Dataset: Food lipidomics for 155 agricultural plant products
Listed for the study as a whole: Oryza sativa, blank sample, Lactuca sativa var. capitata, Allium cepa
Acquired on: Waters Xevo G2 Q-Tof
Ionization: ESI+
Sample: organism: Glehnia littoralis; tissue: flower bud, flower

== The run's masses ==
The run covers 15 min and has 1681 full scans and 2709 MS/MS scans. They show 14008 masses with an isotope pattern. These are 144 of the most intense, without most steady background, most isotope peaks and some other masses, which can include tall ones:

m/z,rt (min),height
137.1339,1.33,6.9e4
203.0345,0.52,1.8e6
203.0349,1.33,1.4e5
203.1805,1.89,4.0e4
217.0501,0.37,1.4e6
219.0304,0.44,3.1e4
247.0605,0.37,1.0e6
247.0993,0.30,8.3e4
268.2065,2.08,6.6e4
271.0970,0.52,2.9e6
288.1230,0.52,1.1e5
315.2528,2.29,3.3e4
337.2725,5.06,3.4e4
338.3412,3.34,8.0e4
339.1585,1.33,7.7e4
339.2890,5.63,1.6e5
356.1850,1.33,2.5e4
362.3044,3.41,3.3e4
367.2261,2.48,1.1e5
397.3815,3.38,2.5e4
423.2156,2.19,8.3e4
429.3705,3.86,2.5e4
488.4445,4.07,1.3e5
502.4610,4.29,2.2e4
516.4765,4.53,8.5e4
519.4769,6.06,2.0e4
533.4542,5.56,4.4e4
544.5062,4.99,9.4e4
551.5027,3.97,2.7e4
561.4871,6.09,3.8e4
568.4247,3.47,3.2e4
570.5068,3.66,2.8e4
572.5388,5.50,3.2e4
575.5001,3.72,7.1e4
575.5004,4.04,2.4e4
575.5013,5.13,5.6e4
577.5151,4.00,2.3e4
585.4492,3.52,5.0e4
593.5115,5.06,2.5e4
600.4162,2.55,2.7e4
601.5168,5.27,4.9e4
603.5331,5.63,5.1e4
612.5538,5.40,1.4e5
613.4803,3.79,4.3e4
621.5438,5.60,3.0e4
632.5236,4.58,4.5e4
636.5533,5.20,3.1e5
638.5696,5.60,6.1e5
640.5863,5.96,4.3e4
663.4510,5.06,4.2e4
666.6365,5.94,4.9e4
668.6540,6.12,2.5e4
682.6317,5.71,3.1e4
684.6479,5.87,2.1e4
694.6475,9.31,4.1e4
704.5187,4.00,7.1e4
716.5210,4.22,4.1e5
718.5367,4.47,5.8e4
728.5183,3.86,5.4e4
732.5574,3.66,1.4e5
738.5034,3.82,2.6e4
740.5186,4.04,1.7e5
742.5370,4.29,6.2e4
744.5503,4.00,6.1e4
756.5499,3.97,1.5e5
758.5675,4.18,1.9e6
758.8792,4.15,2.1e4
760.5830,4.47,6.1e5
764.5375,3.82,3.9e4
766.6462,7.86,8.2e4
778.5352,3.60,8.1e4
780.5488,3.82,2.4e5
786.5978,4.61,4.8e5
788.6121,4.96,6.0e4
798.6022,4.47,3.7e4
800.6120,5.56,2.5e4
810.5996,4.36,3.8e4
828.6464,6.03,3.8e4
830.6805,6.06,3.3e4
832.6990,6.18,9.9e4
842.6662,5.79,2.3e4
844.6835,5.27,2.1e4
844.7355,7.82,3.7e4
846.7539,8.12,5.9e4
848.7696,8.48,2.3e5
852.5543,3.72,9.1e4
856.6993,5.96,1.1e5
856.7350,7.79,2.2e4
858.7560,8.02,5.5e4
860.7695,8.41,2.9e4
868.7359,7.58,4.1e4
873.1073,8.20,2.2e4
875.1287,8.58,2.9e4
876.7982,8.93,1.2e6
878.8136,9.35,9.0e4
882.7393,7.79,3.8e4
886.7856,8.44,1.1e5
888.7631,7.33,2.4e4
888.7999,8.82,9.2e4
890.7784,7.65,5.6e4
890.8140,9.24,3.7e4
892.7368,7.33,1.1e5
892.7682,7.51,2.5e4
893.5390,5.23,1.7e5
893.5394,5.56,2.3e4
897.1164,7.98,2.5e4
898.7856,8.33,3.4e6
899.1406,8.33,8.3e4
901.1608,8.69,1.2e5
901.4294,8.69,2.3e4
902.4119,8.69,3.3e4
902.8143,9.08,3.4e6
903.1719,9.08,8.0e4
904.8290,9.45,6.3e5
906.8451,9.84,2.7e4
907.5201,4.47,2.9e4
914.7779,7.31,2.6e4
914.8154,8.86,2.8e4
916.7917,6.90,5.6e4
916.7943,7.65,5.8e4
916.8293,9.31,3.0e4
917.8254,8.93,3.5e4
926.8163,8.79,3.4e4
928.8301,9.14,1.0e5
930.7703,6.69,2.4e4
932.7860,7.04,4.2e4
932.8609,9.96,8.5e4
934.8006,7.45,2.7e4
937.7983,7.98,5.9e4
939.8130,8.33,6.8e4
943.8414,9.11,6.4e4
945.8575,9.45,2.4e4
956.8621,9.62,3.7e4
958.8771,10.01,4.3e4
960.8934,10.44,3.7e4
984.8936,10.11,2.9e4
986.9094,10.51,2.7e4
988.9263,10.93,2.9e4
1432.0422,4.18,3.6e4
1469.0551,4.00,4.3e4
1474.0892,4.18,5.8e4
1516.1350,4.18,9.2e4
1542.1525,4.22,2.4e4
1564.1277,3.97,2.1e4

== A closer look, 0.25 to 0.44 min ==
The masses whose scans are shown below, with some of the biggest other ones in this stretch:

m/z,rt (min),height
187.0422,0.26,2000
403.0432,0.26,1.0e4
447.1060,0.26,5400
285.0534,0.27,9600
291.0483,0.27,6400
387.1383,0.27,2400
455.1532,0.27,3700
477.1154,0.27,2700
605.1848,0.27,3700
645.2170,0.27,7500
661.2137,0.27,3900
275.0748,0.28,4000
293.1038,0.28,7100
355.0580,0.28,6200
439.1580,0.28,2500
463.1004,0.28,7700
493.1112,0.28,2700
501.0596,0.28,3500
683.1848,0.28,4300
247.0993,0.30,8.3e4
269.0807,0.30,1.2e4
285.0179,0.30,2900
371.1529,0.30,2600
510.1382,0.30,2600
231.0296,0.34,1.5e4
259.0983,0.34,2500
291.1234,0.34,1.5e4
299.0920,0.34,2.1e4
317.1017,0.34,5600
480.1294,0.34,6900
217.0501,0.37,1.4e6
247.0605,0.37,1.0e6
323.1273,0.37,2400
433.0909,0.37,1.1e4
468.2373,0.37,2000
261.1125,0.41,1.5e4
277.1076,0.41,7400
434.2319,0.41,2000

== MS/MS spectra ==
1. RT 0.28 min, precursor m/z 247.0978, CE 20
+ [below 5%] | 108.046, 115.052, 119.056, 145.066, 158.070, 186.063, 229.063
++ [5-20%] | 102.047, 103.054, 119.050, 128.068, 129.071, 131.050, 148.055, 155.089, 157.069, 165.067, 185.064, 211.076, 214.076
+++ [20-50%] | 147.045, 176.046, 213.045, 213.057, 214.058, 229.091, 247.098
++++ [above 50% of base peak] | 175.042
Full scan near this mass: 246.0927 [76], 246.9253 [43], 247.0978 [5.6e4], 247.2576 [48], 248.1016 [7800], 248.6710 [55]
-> Composition C14H15O4+; not identified further. This scan alone may not settle the call. Much of the strong signal is not assigned to this ion.

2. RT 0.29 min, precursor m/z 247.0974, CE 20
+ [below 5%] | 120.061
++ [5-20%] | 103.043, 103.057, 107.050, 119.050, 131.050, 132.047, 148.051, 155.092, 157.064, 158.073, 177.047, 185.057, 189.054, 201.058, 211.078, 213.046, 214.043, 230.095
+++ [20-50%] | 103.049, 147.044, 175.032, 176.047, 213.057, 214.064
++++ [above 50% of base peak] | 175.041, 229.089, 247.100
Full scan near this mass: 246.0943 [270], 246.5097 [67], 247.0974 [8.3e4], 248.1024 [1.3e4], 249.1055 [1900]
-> Formula C14H14O4, ion [M+H]+. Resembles Marmesin (CC(C)(O)C1Cc2cc3ccc(=O)oc3cc2O1) but not peak for peak; possibly an isomer. Class: Coumarins and derivatives.
Peaks: 247.100 precursor | 229.089 C14H13O3+ | 213.057 C13H9O3+ | 211.078 C14H11O2+ | 189.054 C11H9O3+ | 175.041 C10H7O3+ | 157.064 C11H9O+ | 147.044 C9H7O2+ | 131.050 C9H7O+ | 119.050 C8H7O+ | 107.050 C7H7O+

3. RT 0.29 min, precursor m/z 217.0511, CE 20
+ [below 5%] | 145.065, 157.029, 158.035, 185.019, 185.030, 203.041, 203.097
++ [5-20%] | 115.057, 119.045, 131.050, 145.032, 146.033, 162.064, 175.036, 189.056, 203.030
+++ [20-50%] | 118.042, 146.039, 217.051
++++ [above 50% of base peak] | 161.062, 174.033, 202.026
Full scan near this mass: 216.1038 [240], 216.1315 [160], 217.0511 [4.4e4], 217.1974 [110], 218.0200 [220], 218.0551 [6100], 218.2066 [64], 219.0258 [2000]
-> [M+H]+ of methoxsalen (C12H8O4); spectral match. COc1c2occc2cc2ccc(=O)oc12. Compound class: Coumarins and derivatives.
Peaks: 217.051 precursor | 189.056 C11H9O3+ | 131.050 C9H7O+

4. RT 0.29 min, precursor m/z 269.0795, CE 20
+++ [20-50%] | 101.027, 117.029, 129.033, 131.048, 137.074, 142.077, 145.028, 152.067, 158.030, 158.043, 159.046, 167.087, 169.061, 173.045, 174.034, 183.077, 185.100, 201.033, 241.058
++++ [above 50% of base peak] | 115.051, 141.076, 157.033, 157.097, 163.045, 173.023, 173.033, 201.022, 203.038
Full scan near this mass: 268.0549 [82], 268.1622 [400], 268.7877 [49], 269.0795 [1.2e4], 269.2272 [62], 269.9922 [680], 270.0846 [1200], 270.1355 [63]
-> Appears at about the same time as scan 2, and the two masses fit one molecule, C14H14O4, as [M+H]+ there and [M+Na]+ here. From this scan alone: Composition C16H13O4+; not identified further. This scan alone may not settle the call. Much of the strong signal is not assigned to this ion.

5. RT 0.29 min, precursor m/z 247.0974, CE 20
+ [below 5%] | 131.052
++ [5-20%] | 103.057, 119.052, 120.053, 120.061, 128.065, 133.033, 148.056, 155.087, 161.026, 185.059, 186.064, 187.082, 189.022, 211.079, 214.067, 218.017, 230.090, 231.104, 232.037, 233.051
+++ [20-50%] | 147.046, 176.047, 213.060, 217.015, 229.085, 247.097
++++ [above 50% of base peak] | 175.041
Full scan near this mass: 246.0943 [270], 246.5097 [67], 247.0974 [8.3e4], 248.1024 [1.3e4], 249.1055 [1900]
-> [M+H]+ of C14H14O4; a weak lead is Marmesin, CC(C)(O)C1Cc2cc3ccc(=O)oc3cc2O1 or something close to it.

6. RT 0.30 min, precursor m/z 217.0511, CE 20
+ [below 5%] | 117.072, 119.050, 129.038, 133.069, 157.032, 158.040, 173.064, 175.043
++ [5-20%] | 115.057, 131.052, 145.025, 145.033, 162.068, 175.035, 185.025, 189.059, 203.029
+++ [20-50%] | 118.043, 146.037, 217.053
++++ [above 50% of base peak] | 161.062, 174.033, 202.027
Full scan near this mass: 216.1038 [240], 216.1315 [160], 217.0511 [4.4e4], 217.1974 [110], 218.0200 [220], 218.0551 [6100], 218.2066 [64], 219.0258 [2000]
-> Composition C12H9O4+; not identified further. (p = 1.00). Class: Coumarins and derivatives.
Peaks: 217.053 precursor | 161.062 C10H9O2+

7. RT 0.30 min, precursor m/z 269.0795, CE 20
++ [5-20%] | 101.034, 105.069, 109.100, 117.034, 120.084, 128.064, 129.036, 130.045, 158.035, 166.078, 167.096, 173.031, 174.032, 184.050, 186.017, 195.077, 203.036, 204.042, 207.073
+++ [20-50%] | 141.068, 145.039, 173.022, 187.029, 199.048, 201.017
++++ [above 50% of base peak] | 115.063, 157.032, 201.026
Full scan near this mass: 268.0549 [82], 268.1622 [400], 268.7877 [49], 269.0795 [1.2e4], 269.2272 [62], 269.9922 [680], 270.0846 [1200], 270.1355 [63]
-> Elutes with scan 2, and together they fit one molecule, C14H14O4, as [M+H]+ there and [M+Na]+ here. From this scan alone: Composition C16H13O4+; not identified further. This scan alone may not settle the call. Much of the strong signal is not assigned to this ion.

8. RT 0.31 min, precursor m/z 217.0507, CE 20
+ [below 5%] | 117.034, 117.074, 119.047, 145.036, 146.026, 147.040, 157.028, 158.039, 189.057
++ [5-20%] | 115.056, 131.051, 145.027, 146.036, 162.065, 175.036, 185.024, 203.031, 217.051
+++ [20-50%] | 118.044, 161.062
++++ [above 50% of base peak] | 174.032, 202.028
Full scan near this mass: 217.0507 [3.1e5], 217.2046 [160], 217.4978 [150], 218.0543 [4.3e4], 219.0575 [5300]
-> Composition C12H9O4+; not identified further. (p = 1.00). Class: Coumarins and derivatives.
Peaks: 217.051 precursor | 189.057 C11H9O3+ | 161.062 C10H9O2+ | 131.051 C9H7O+

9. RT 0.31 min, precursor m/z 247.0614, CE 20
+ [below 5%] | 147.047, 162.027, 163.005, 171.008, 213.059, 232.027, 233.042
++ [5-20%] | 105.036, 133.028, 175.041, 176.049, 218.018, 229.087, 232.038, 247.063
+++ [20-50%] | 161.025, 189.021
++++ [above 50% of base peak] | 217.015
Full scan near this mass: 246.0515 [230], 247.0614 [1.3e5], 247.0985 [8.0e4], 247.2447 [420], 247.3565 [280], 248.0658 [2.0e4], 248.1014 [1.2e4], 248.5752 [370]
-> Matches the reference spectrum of Isopimpinellin. Formula C13H10O5, ion [M+H]+, structure O(C)c1c2ccoc2c(OC)c2oc(=O)ccc12. (Coumarins and derivatives).
Peaks: 247.063 precursor | 161.025 C9H5O3+ | 133.028 C8H5O2+

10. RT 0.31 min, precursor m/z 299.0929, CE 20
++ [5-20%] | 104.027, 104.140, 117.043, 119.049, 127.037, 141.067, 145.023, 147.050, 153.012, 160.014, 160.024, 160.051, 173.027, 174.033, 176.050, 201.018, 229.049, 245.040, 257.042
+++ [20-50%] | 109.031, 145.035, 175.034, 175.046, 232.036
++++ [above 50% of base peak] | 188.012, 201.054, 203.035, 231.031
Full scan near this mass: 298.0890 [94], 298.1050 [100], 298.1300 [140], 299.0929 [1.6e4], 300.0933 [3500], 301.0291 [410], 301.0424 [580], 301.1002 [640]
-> Ion formula probably C17H15O5+. (p = 0.66). Class: Coumarins and derivatives.
Peaks: 231.031 C12H7O5+ | 229.049 C13H9O4+ | 203.035 C11H7O4+ | 201.054 C12H9O3+ | 119.049 C8H7O+

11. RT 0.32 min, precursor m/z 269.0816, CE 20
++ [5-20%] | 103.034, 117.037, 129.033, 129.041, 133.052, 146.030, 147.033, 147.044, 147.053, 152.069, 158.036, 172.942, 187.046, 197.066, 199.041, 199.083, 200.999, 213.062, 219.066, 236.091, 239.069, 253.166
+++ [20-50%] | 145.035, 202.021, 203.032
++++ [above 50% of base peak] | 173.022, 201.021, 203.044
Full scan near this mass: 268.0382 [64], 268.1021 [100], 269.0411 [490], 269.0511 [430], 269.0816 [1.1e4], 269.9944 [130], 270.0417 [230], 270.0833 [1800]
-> Elutes with scan 2, and the two masses fit one molecule, C14H14O4, as [M+H]+ there and [M+Na]+ here. Going by this scan only: Composition C16H13O4+; not identified further. This scan alone may not settle the call.

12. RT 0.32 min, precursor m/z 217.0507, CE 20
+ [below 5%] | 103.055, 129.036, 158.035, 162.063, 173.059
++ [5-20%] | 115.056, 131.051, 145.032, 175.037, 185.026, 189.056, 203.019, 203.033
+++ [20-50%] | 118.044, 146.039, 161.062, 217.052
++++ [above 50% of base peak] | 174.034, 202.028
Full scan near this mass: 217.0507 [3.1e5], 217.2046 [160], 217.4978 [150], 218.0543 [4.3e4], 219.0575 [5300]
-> Composition C12H9O4+; not identified further. (p = 1.00). Class: Coumarins and derivatives.
Peaks: 217.052 precursor | 189.056 C11H9O3+ | 161.062 C10H9O2+ | 131.051 C9H7O+ | 115.056 C9H7+

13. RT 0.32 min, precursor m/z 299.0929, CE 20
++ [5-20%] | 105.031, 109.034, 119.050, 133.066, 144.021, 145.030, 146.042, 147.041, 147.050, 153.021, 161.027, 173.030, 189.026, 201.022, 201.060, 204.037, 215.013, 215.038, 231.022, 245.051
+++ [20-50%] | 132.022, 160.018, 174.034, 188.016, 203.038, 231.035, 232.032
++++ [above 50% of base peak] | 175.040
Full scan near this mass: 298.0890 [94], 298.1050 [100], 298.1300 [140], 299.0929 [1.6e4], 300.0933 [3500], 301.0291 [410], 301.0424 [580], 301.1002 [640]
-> Ion formula probably C17H15O5+. Much of the strong signal is not assigned to this ion.

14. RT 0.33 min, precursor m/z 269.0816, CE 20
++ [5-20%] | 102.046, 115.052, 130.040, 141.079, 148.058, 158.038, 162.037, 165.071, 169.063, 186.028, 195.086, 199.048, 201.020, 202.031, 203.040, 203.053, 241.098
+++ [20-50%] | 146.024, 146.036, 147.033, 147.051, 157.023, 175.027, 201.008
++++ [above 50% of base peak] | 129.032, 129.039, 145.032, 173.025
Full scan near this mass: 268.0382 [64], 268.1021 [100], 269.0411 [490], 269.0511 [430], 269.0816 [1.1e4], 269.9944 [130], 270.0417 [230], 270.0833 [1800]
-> Comes out with scan 2, and the two masses fit one molecule, C14H14O4, as [M+H]+ there and [M+Na]+ here. Without that clue: Ion formula probably C16H13O4+. Much of the strong signal is not assigned to this ion.

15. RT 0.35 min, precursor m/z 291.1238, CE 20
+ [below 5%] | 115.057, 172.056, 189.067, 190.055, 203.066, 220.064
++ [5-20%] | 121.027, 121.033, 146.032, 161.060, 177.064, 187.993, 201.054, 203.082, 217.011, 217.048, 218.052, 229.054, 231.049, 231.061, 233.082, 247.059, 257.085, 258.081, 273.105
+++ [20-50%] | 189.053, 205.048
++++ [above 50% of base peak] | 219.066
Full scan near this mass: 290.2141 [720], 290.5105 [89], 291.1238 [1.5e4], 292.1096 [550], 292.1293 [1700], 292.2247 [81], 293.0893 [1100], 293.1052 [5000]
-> Ion formula probably C16H19O5+. (p = 0.66).
Peaks: 247.059 C13H11O5+ | 233.082 C13H13O4+ | 219.066 C12H11O4+ | 201.054 C12H9O3+ | 161.060 C10H9O2+

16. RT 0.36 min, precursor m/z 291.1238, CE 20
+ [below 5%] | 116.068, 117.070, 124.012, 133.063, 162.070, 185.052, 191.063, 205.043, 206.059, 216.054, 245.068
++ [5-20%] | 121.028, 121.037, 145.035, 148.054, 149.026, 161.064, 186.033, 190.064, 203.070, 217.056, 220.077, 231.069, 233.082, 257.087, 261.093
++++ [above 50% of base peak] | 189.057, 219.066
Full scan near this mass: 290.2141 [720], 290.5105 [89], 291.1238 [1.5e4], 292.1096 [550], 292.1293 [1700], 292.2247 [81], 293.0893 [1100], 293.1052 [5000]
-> Ion formula probably C16H19O5+. (p = 0.55).
Peaks: 233.082 C13H13O4+ | 219.066 C12H11O4+ | 203.070 C12H11O3+ | 189.057 C11H9O3+ | 149.026 C8H5O3+ | 121.028 C7H5O2+

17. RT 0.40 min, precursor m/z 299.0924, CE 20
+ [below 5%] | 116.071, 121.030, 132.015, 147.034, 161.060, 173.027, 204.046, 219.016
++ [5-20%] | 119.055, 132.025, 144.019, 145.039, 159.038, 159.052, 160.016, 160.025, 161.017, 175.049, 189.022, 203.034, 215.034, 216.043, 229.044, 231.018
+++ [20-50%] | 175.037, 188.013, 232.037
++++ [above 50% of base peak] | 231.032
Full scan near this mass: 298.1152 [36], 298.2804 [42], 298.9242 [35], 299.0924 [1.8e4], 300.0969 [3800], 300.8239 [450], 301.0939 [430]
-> Ion formula probably C17H15O5+. Much of the strong signal is not assigned to this ion.

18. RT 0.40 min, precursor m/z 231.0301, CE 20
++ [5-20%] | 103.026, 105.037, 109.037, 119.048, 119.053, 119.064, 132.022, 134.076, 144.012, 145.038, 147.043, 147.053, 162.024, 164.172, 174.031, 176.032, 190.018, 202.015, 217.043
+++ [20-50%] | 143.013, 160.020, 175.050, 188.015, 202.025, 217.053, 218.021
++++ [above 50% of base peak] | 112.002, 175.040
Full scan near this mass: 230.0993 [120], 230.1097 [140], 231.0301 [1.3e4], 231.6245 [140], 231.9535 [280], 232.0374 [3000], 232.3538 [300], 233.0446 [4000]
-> Elutes with scan 10, whose fragments include this mass, so it may be a piece broken off in the ion source. From this scan alone: Ion formula probably C12H7O5+. May be an in-source fragment. Much of the strong signal is not assigned to this ion.

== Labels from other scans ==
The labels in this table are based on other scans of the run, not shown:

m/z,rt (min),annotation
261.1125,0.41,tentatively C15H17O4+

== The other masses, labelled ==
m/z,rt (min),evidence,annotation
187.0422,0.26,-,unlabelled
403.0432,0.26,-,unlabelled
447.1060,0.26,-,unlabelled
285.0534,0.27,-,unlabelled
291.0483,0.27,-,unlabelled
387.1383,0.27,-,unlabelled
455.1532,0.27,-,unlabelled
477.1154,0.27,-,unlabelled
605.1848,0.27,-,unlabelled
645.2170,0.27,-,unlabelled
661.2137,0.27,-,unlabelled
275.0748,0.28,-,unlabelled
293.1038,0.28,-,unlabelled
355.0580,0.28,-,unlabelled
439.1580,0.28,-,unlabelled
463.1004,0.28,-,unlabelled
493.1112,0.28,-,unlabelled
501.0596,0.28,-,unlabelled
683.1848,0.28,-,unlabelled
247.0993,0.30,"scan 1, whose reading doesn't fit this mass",unlabelled
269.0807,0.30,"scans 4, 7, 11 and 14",probably C16H13O4+ (the spectrum may be mixed)
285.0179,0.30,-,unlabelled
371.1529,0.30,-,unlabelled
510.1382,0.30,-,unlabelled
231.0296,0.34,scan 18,tentatively C12H7O5+ (the spectrum may be mixed)
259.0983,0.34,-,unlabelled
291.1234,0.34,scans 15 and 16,tentatively C16H19O5+
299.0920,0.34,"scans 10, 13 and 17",tentatively C17H15O5+
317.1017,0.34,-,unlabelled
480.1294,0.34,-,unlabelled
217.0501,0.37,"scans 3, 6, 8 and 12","putatively methoxsalen, C12H8O4 [M+H]+"
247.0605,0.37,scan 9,"putatively Isopimpinellin, C13H10O5 [M+H]+"
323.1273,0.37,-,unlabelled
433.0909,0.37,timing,probably [2M+H]+ of the molecule that gives 217.0501 (putatively methoxsalen)
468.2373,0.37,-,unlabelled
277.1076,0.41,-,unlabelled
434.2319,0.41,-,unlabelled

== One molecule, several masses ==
- At 0.37 min, 2 masses probably come from one molecule, putatively methoxsalen (C12H8O4): 217.0501 [M+H]+ and 433.0909 [2M+H]+.